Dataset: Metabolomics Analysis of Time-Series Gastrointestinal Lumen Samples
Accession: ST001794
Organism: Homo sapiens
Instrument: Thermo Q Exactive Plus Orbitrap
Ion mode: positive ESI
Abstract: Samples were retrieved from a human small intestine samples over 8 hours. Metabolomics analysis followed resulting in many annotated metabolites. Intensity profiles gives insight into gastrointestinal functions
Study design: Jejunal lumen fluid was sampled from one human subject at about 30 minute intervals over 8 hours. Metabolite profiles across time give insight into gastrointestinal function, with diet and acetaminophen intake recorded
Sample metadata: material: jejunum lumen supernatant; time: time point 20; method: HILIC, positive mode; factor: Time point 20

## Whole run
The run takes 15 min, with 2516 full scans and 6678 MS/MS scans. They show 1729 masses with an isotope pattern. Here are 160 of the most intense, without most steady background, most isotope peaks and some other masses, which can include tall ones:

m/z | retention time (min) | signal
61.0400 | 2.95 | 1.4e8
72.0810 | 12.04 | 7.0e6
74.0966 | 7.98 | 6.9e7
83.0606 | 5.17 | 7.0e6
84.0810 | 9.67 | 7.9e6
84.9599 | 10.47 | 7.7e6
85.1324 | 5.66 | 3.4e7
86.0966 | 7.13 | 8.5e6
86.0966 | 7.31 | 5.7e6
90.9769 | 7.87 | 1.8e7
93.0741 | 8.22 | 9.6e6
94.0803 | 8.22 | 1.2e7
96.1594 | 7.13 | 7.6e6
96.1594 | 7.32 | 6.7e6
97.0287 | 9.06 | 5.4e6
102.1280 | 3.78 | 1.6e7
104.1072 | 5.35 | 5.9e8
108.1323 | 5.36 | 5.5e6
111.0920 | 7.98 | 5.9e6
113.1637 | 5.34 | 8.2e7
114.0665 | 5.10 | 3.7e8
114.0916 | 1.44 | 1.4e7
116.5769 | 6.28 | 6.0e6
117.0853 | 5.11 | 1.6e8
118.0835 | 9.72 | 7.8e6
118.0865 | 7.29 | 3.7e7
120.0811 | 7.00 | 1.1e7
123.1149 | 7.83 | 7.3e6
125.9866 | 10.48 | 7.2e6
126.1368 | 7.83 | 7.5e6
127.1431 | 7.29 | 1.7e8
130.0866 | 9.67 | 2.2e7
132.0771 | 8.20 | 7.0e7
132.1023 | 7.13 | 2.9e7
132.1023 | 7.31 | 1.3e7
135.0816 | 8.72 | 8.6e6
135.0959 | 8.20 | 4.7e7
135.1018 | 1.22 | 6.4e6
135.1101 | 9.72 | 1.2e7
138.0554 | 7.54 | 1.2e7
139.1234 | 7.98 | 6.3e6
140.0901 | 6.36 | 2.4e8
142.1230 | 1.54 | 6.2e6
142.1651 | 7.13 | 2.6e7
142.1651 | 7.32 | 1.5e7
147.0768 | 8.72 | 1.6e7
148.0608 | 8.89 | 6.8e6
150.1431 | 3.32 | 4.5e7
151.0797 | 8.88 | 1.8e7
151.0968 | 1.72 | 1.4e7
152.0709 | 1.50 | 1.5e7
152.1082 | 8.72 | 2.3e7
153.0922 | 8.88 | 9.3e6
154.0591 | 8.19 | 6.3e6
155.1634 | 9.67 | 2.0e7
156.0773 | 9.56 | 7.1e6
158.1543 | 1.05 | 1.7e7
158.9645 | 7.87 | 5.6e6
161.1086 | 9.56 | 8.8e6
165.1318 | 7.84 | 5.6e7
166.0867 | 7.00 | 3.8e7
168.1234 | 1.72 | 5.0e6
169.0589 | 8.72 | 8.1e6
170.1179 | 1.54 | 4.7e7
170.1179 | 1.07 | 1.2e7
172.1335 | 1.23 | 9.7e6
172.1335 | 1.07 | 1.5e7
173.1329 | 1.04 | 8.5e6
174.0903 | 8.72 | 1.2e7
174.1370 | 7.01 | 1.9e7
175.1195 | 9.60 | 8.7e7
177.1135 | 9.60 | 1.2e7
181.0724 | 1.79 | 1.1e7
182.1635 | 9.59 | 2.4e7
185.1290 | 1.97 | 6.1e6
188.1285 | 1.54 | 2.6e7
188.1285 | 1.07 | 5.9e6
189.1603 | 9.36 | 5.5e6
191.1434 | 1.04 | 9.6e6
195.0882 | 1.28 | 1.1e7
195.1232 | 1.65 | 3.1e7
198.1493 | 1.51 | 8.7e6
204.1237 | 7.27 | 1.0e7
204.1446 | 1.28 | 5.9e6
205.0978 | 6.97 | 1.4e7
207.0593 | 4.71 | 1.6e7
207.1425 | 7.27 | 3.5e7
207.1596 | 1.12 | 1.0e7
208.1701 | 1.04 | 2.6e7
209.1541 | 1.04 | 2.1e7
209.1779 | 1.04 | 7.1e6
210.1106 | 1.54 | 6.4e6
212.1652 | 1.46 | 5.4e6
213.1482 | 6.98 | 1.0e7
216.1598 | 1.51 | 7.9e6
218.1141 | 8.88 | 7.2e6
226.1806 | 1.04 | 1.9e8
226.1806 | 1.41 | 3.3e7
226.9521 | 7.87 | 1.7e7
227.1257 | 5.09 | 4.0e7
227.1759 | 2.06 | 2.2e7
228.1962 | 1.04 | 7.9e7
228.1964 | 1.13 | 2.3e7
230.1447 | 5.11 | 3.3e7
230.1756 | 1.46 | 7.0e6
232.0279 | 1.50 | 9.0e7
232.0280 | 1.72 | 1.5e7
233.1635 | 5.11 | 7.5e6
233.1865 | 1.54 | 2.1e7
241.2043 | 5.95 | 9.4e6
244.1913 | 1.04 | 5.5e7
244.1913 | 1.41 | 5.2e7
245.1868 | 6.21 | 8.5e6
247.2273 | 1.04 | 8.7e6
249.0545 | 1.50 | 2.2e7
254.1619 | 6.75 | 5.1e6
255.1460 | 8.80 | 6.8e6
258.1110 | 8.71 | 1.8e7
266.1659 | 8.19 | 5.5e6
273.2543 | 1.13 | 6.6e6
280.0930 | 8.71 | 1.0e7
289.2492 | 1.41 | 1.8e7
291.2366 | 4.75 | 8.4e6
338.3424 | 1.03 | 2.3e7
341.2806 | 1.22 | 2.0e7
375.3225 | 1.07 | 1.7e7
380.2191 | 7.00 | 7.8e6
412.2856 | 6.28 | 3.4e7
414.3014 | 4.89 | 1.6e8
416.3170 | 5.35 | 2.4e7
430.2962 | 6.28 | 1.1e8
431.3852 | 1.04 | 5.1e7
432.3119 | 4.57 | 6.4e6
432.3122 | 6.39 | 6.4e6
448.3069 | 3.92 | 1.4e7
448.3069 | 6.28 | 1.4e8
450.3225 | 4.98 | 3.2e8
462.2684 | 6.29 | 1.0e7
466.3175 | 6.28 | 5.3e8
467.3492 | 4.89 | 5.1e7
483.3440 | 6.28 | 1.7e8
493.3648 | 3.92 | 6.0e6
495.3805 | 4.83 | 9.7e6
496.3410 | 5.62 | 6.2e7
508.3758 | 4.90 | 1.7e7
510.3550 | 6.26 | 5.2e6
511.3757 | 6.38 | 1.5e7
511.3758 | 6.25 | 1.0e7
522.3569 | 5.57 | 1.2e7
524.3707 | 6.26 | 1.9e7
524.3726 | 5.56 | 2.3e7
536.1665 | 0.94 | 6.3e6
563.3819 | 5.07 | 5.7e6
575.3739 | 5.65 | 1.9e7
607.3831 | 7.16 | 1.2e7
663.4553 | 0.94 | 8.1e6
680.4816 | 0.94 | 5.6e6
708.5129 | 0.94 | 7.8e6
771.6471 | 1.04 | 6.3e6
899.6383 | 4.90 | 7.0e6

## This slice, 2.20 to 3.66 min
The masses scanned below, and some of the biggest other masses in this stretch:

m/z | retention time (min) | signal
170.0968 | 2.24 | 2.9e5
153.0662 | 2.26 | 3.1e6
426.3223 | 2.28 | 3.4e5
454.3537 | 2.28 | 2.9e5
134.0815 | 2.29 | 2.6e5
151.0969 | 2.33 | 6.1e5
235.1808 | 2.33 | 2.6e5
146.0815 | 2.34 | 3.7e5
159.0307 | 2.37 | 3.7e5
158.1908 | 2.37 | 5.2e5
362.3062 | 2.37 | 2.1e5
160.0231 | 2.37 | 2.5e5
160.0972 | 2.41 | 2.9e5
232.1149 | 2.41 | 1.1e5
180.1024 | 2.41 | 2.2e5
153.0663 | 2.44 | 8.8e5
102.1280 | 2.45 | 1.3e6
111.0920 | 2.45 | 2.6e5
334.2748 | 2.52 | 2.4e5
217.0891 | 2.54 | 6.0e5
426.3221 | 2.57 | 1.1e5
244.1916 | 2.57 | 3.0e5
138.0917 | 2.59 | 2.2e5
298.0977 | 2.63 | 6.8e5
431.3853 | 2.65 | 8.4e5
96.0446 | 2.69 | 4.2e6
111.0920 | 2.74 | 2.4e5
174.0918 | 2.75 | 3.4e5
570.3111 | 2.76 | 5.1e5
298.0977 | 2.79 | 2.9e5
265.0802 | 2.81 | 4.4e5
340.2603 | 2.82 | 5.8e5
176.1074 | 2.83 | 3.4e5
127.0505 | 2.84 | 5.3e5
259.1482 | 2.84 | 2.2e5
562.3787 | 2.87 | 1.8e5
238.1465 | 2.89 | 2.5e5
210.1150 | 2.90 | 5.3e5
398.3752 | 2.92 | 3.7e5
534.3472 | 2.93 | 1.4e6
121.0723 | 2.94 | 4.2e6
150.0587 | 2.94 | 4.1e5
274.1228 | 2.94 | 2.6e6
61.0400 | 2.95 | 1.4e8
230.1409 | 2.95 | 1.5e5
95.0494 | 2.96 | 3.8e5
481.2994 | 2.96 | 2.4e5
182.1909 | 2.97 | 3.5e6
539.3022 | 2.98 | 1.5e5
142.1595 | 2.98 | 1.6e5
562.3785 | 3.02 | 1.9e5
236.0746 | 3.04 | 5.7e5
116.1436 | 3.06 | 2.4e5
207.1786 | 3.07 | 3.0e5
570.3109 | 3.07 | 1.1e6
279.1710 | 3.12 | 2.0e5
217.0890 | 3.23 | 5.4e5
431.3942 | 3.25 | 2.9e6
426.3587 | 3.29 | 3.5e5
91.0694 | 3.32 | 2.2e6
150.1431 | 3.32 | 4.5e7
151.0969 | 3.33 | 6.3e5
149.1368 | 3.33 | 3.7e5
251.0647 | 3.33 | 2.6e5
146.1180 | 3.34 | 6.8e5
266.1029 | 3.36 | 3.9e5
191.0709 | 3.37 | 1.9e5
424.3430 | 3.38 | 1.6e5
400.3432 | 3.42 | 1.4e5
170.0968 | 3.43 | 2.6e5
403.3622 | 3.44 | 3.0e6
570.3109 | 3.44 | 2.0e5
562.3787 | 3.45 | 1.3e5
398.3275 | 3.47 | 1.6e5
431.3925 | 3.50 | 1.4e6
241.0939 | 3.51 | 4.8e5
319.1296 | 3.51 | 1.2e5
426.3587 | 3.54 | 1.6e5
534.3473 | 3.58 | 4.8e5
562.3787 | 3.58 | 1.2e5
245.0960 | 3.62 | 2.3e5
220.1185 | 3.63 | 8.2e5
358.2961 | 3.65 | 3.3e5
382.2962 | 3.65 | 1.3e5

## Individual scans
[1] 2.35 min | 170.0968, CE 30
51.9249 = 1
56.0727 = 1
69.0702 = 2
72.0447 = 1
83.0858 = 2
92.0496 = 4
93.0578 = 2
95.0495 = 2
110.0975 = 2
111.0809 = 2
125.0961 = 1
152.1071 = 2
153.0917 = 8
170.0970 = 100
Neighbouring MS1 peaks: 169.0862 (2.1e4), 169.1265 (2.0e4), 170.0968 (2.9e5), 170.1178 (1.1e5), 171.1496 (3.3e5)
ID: Ion formula C12H12N+; adduct and structure open.

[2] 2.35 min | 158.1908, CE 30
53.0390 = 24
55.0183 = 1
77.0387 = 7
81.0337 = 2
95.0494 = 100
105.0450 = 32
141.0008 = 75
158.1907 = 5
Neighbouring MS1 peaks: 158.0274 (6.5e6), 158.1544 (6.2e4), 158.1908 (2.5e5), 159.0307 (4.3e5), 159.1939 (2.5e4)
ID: Best ion formula, uncertain: C10H24N+. Much of the strong signal is not assigned to this ion. The spectrum may be mixed.

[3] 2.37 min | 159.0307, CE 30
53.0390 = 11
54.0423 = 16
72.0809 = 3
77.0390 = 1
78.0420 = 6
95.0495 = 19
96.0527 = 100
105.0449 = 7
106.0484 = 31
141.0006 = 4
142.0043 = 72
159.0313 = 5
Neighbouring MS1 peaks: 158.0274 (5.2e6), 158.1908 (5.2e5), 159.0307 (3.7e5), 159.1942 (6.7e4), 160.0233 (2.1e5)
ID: Losses from the precursor: NH3 to 142.0043. Small ions: 95.0495 C6H7O+, 53.0390 C4H5+.

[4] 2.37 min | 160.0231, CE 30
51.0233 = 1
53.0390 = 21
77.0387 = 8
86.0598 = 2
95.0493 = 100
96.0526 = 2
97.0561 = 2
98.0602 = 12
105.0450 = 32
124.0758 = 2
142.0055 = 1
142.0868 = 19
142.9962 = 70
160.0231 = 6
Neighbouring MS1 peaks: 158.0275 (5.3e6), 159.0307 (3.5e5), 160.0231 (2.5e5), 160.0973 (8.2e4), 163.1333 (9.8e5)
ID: Losses from the precursor: NH3 to 142.9962. Small ions: 105.0450 C6H5N2+.

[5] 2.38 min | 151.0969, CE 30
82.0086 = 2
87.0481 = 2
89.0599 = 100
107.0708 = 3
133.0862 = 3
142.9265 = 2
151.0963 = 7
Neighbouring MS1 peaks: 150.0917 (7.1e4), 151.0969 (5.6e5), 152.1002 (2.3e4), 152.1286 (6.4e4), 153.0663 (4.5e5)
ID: [M+H]+ of C6H14O4, probably Triethylene glycol, OCCOCCOCCO. Likely class: Organooxygen compounds.
Candidates for C6H14O4 [M+H]+, with the chance of each: Triethylene glycol, OCCOCCOCCO, p=81%; none of these, p=19%
Assigned peaks: 151.0963: precursor; 89.0599: C4H9O2+ (*CCOCCO)

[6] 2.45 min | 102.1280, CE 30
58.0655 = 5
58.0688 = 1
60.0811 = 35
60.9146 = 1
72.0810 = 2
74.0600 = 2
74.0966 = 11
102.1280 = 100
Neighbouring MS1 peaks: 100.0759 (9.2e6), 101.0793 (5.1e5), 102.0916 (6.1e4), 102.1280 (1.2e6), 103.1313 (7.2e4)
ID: Ion formula C6H16N+; adduct and structure open. Likely class: Organonitrogen compounds.
Assigned peaks: 102.1280: precursor; 74.0966: C4H12N+ (loss of C2H4); 72.0810: C4H10N+ (loss of C2H6); 60.0811: C3H10N+ (loss of C3H6); 58.0655: C3H8N+ (loss of C3H8)

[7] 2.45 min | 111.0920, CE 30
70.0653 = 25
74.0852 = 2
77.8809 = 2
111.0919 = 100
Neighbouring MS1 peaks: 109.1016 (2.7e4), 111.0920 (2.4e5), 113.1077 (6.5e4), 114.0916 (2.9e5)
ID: Ion formula C6H11N2+; adduct and structure open.
Assigned peaks: 111.0919: precursor; 70.0653: C4H8N+ (loss of C2H3N)

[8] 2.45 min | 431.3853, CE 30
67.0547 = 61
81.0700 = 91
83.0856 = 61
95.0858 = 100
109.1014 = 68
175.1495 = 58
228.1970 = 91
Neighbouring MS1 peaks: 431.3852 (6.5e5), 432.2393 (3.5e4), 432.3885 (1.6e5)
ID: The ion is best explained as C24H51N2O4+.
Assigned peaks: 228.1970: C13H26NO2+; 175.1495: C13H19+; 109.1014: C8H13+; 95.0858: C7H11+; 83.0856: C6H11+; 81.0700: C6H9+; 67.0547: C5H7+

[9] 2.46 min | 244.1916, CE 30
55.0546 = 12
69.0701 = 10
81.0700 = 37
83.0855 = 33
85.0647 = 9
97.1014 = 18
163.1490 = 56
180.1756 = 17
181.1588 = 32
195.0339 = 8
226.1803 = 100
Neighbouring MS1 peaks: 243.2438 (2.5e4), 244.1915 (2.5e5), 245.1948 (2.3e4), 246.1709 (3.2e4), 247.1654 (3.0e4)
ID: Ion C13H26NO3+, likely [M+H]+ of C13H25NO3; structure open. Likely class: Fatty Acyls.
Candidates for C13H25NO3 [M+H]+, with the chance of each: 12-formamidododecanoic acid, O=CNCCCCCCCCCCCC(=O)O, p=16%; N-Undecanoylglycine, CCCCCCCCCCC(=O)NCC(=O)O, p=9%; 13-amino-13-oxotridecanoic acid, NC(=O)CCCCCCCCCCCC(=O)O (in silico), p=3%; none of these, p=72%
Assigned peaks: 226.1803: C13H24NO2+ (loss of H2O); 181.1588: C12H21O+ (loss of CH5NO2); 180.1756: C12H22N+ (loss of CH2O2 + H2O); 163.1490: C12H19+; 97.1014: C7H13+ (loss of C6H13NO3); 85.0647: C5H9O+ (loss of C8H17NO2); 83.0855: C6H11+ (loss of C7H15NO3); 81.0700: C6H9+ (loss of C7H17NO3); 69.0701: C5H9+ (loss of C8H17NO3); 55.0546: C4H7+ (loss of C9H19NO3)

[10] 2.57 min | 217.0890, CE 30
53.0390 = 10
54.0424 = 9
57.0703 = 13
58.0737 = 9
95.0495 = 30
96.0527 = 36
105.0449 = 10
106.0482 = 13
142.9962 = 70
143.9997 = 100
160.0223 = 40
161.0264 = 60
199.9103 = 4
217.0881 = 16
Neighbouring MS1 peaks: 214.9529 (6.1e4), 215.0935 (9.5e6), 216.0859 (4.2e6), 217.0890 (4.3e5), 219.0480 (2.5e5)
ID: Probably not a sample metabolite as such: magnesium adduct ion, MgC4H16N3O4Na+.

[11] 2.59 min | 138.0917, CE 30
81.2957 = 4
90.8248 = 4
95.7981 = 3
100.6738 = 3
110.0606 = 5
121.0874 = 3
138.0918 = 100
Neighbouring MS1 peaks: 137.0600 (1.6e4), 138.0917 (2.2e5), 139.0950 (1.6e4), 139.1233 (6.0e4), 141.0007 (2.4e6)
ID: Ion C8H12NO+, likely [M+H]+ of C8H11NO; structure open.

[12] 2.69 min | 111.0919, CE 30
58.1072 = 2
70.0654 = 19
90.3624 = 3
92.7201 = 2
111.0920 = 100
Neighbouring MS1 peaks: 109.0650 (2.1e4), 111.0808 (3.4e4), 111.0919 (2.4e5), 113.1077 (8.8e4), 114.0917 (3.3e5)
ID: Ion formula C6H11N2+; adduct and structure open. This scan alone may not settle the call.
Assigned peaks: 111.0920: precursor; 70.0654: C4H8N+ (loss of C2H3N)

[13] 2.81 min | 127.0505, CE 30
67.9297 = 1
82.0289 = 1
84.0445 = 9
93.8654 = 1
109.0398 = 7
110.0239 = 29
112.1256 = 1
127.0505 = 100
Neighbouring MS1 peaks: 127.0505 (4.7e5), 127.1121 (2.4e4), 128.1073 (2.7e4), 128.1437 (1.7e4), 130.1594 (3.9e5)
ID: [M+H]+ of C5H6N2O2, probably Thymine, Cc1cnc(O)nc1O. Likely class: Diazines.
Candidates for C5H6N2O2 [M+H]+, with the chance of each: Thymine, Cc1cnc(O)nc1O, p=74%; none of these, p=26%
Assigned peaks: 127.0505: precursor; 110.0239: C5H4NO2+ (loss of NH3); 109.0398: C5H5N2O+ (loss of H2O); 84.0445: C4H6NO+ (loss of HNCO); 82.0289: C4H4NO+ (loss of CH3NO)

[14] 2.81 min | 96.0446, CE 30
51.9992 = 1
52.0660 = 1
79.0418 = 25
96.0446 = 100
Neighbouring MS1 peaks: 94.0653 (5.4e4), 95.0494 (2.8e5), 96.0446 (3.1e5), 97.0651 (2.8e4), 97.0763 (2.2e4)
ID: Ion C5H6NO+, likely [M+H]+ of C5H5NO; structure open.
Candidates for C5H5NO [M+H]+, with the chance of each: Pyridine-N-oxide, [O-][n+]1ccccc1, p=33%; none of these, p=67%
Assigned peaks: 96.0446: precursor; 79.0418: C5H5N+•

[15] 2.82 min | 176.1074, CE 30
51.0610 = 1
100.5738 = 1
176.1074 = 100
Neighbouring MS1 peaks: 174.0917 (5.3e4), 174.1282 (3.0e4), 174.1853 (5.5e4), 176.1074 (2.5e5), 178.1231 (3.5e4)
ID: Best ion formula, uncertain: C11H14NO+. This scan alone may not settle the call.

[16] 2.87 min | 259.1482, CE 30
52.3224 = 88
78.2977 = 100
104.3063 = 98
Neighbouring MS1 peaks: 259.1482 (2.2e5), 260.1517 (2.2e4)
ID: Best ion formula, uncertain: C12H21N2O4+. What was isolated is the M+2 isotope of that ion.

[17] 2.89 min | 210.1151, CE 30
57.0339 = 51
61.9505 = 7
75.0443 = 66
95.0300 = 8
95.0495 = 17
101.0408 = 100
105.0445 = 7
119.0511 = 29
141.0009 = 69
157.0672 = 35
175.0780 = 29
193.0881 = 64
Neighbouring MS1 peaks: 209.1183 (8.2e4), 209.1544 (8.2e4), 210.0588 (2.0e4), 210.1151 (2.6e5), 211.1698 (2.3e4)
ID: Best ion formula, uncertain: C11H16NO3+.

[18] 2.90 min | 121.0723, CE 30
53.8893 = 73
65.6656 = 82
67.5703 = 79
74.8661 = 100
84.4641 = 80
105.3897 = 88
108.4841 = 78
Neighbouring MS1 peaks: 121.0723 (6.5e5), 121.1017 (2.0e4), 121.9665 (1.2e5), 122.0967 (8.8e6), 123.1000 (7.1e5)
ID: Ion formula C2H9N4O2+; adduct and structure open. This scan alone may not settle the call.

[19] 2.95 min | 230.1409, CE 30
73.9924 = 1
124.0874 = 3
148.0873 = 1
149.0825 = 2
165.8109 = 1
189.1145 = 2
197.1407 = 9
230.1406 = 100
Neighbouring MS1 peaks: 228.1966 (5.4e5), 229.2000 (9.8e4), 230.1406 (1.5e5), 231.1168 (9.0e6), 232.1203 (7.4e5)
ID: Best ion formula, uncertain: C12H16N5+. The call may need more than this one scan.

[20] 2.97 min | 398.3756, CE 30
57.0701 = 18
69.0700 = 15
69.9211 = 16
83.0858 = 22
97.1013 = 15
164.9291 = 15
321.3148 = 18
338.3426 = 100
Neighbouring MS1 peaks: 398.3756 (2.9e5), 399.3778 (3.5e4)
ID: Best ion formula, uncertain: C23H48N3O2+.
Assigned peaks: 338.3426: C22H44NO+ (loss of CH4N2O); 97.1013: C7H13+; 83.0858: C6H11+; 69.0700: C5H9+; 57.0701: C4H9+

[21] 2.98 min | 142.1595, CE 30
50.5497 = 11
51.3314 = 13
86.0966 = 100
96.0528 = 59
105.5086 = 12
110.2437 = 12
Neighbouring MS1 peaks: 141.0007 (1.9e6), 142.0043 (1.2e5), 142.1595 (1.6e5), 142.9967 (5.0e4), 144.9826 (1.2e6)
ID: Ion formula C9H20N+; adduct and structure open. Much of the strong signal is not assigned to this ion.

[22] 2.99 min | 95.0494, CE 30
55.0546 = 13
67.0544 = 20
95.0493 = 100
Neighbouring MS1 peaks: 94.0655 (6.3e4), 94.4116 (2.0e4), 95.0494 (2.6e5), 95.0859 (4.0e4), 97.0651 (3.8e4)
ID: Ion formula C6H7O+; adduct and structure open. This scan alone may not settle the call.
Assigned peaks: 95.0493: precursor; 67.0544: C5H7+ (loss of CO)

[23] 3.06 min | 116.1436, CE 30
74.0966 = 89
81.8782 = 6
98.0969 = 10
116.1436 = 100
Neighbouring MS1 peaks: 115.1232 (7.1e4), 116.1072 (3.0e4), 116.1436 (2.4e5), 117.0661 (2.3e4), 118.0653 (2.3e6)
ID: Ion C7H18N+, likely [M+H]+ of C7H17N; structure open. Likely class: Organonitrogen compounds.
Candidates for C7H17N [M+H]+, with the chance of each: CCCN(CC)CC, p=26%; N-methyl-N-propan-2-ylpropan-2-amine, CC(C)N(C)C(C)C, p=4%; N-methyl-N-propan-2-ylpropan-1-amine, CCCN(C)C(C)C, p=3%; N-methyl-N-propylpropan-1-amine, CCCN(C)CCC, p=3%; none of these, p=64%
Assigned peaks: 116.1436: precursor; 74.0966: C4H12N+ (loss of C3H6)

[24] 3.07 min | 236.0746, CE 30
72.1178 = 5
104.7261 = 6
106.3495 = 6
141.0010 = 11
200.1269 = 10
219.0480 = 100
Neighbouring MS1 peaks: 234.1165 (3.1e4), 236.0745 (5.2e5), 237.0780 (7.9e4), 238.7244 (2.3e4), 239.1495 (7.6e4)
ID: Ion formula C12H14NO2S+; adduct and structure open.
Assigned peaks: 219.0480: C12H11O2S+ (loss of NH3); 141.0010: C6H5O2S+ (loss of C6H9N)

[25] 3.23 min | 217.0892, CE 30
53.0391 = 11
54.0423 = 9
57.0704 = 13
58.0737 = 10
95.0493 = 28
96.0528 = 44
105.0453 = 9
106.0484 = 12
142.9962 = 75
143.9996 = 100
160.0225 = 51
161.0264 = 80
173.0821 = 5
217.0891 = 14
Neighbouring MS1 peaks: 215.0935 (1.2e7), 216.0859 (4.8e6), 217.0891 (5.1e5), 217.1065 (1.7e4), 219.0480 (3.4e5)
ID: Probably not a sample metabolite as such: magnesium adduct ion, MgC4H16N3O4Na+.

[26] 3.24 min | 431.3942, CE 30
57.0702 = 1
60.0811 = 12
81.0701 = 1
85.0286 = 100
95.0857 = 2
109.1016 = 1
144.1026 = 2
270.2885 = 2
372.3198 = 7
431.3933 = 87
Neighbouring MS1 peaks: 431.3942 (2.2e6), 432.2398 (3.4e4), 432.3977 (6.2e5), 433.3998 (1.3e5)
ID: Small ions: 85.0286 C4H5O2+, 60.0811 C3H10N+.

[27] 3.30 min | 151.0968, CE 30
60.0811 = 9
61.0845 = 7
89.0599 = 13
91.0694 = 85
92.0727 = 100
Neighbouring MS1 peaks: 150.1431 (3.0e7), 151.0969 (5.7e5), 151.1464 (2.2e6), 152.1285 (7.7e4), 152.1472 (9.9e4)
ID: Ion formula C6H15O4+; adduct and structure open. Much of the strong signal is not assigned to this ion. The spectrum may be mixed.

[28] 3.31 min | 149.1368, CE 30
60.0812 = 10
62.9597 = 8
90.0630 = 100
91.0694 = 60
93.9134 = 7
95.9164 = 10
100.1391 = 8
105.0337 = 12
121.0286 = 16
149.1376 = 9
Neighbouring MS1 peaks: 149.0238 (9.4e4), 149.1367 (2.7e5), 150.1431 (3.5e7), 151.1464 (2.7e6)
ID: Losses from the precursor: C3H9N to 90.0630.

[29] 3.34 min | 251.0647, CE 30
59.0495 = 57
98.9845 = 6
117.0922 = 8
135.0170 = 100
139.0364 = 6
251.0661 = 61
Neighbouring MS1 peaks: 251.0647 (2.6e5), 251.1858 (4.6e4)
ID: Ranked ion formulas (unconfirmed): C9H12N2NaO5+ 0.08. Small ions: 59.0495 C3H7O+.

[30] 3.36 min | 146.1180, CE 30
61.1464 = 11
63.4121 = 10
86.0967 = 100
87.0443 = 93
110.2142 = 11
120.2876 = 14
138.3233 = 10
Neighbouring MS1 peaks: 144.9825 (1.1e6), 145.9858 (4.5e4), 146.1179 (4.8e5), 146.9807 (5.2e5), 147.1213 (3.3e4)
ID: Ion formula C7H16NO2+; adduct and structure open. Likely class: Carboxylic acids and derivatives.
Assigned peaks: 87.0443: C4H7O2+ (loss of C3H9N); 86.0967: C5H12N+ (loss of C2H4O2)

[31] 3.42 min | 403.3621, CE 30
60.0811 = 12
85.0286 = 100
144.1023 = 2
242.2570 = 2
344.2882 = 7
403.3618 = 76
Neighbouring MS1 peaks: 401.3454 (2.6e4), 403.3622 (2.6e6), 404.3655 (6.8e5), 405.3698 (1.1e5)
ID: Small ions: 85.0286 C4H5O2+, 60.0811 C3H10N+.

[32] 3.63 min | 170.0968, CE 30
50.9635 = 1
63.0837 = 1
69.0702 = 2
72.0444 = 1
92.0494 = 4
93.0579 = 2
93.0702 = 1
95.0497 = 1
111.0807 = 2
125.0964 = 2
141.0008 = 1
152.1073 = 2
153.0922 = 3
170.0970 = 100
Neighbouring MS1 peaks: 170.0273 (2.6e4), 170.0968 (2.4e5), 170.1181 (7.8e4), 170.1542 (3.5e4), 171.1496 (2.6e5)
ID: Ion formula C12H12N+; adduct and structure open.

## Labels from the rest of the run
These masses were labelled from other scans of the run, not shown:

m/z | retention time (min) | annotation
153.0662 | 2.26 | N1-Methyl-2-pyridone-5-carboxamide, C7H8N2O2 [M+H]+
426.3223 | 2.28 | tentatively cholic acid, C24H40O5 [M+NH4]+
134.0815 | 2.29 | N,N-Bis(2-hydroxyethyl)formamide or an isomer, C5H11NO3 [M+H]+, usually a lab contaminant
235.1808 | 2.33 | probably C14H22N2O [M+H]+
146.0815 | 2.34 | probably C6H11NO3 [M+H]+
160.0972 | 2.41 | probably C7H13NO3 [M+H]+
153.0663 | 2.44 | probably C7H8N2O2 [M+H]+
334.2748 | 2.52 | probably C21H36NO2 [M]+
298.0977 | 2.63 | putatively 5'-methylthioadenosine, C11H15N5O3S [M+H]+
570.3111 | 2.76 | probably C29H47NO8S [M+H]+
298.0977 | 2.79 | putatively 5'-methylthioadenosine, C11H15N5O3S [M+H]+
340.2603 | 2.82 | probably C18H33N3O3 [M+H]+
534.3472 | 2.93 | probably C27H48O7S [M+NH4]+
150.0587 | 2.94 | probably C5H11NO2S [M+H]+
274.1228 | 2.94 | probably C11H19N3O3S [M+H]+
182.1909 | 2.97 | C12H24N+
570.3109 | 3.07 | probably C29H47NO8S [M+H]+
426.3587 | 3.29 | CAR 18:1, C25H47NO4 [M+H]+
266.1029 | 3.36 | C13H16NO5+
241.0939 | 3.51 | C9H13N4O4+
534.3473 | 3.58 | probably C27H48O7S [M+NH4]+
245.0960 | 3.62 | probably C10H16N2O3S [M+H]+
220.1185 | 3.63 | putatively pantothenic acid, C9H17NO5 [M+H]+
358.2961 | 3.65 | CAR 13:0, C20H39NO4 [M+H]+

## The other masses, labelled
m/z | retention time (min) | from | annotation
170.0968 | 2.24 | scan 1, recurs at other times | probably C12H12N+ (perhaps background, or a peak's tail)
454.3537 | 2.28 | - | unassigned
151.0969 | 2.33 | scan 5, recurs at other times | likely Triethylene glycol, C6H14O4 [M+H]+, usually a lab contaminant (perhaps background, or a peak's tail)
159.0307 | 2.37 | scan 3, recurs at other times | unassigned (perhaps background, or a peak's tail)
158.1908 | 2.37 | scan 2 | tentatively C10H24N+ (the spectrum may be mixed)
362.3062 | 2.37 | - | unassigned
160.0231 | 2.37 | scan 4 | unassigned
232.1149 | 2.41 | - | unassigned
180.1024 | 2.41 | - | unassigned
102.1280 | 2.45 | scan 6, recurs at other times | C6H16N+ (perhaps background, or a peak's tail)
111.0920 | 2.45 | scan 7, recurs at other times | C6H11N2+ (perhaps background, or a peak's tail)
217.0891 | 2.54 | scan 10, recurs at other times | probably a magnesium adduct ion (perhaps background, or a peak's tail)
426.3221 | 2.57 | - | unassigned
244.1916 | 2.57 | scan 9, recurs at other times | probably C13H25NO3 [M+H]+ (perhaps background, or a peak's tail)
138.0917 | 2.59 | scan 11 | probably C8H11NO [M+H]+
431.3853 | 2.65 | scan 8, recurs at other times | C24H51N2O4+ (perhaps background, or a peak's tail)
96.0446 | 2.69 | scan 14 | probably C5H5NO [M+H]+
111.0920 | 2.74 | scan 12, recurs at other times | probably C6H11N2+ (perhaps background, or a peak's tail)
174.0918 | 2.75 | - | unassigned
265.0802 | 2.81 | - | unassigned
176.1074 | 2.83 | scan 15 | tentatively C11H14NO+
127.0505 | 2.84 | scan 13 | likely Thymine, C5H6N2O2 [M+H]+
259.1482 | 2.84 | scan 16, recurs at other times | perhaps an isotope peak of C12H21N2O4+ (perhaps background, or a peak's tail)
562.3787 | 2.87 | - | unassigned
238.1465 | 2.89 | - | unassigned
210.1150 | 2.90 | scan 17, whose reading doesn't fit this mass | unassigned
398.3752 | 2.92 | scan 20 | tentatively C23H48N3O2+
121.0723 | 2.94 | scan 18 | probably C2H9N4O2+
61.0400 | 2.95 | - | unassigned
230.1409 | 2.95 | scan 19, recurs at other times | tentatively C12H16N5+ (perhaps background, or a peak's tail)
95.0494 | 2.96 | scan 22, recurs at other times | probably C6H7O+ (perhaps background, or a peak's tail)
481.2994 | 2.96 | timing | probably [M+H-2H2O]+ of the molecule that gives 534.3472 (C27H48O7S)
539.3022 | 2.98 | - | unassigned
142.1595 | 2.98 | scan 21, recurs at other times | probably C9H20N+ (the spectrum may be mixed) (perhaps background, or a peak's tail)
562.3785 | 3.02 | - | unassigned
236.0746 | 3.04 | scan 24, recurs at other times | C12H14NO2S+ (perhaps background, or a peak's tail)
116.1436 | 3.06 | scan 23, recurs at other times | probably C7H17N [M+H]+ (perhaps background, or a peak's tail)
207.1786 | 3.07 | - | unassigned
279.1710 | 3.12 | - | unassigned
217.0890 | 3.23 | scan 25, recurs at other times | probably a magnesium adduct ion (perhaps background, or a peak's tail)
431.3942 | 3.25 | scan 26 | unassigned
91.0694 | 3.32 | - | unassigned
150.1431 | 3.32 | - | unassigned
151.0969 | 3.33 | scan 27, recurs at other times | probably C6H15O4+ (the spectrum may be mixed) (perhaps background, or a peak's tail)
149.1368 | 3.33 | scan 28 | unassigned
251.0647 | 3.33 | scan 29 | unassigned
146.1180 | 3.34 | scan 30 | C7H16NO2+
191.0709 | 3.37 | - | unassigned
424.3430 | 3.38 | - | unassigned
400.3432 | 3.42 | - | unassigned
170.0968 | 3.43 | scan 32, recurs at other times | probably C12H12N+ (perhaps background, or a peak's tail)
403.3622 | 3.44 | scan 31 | unassigned
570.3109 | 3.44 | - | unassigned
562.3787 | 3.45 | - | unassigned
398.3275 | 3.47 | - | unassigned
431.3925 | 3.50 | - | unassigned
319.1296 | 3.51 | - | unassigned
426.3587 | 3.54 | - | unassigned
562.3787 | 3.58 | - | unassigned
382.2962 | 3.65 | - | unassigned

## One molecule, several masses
- At 2.93 min, 2 masses probably come from one molecule, C27H48O7S: 534.3472 [M+NH4]+ and 481.2994 [M+H-2H2O]+.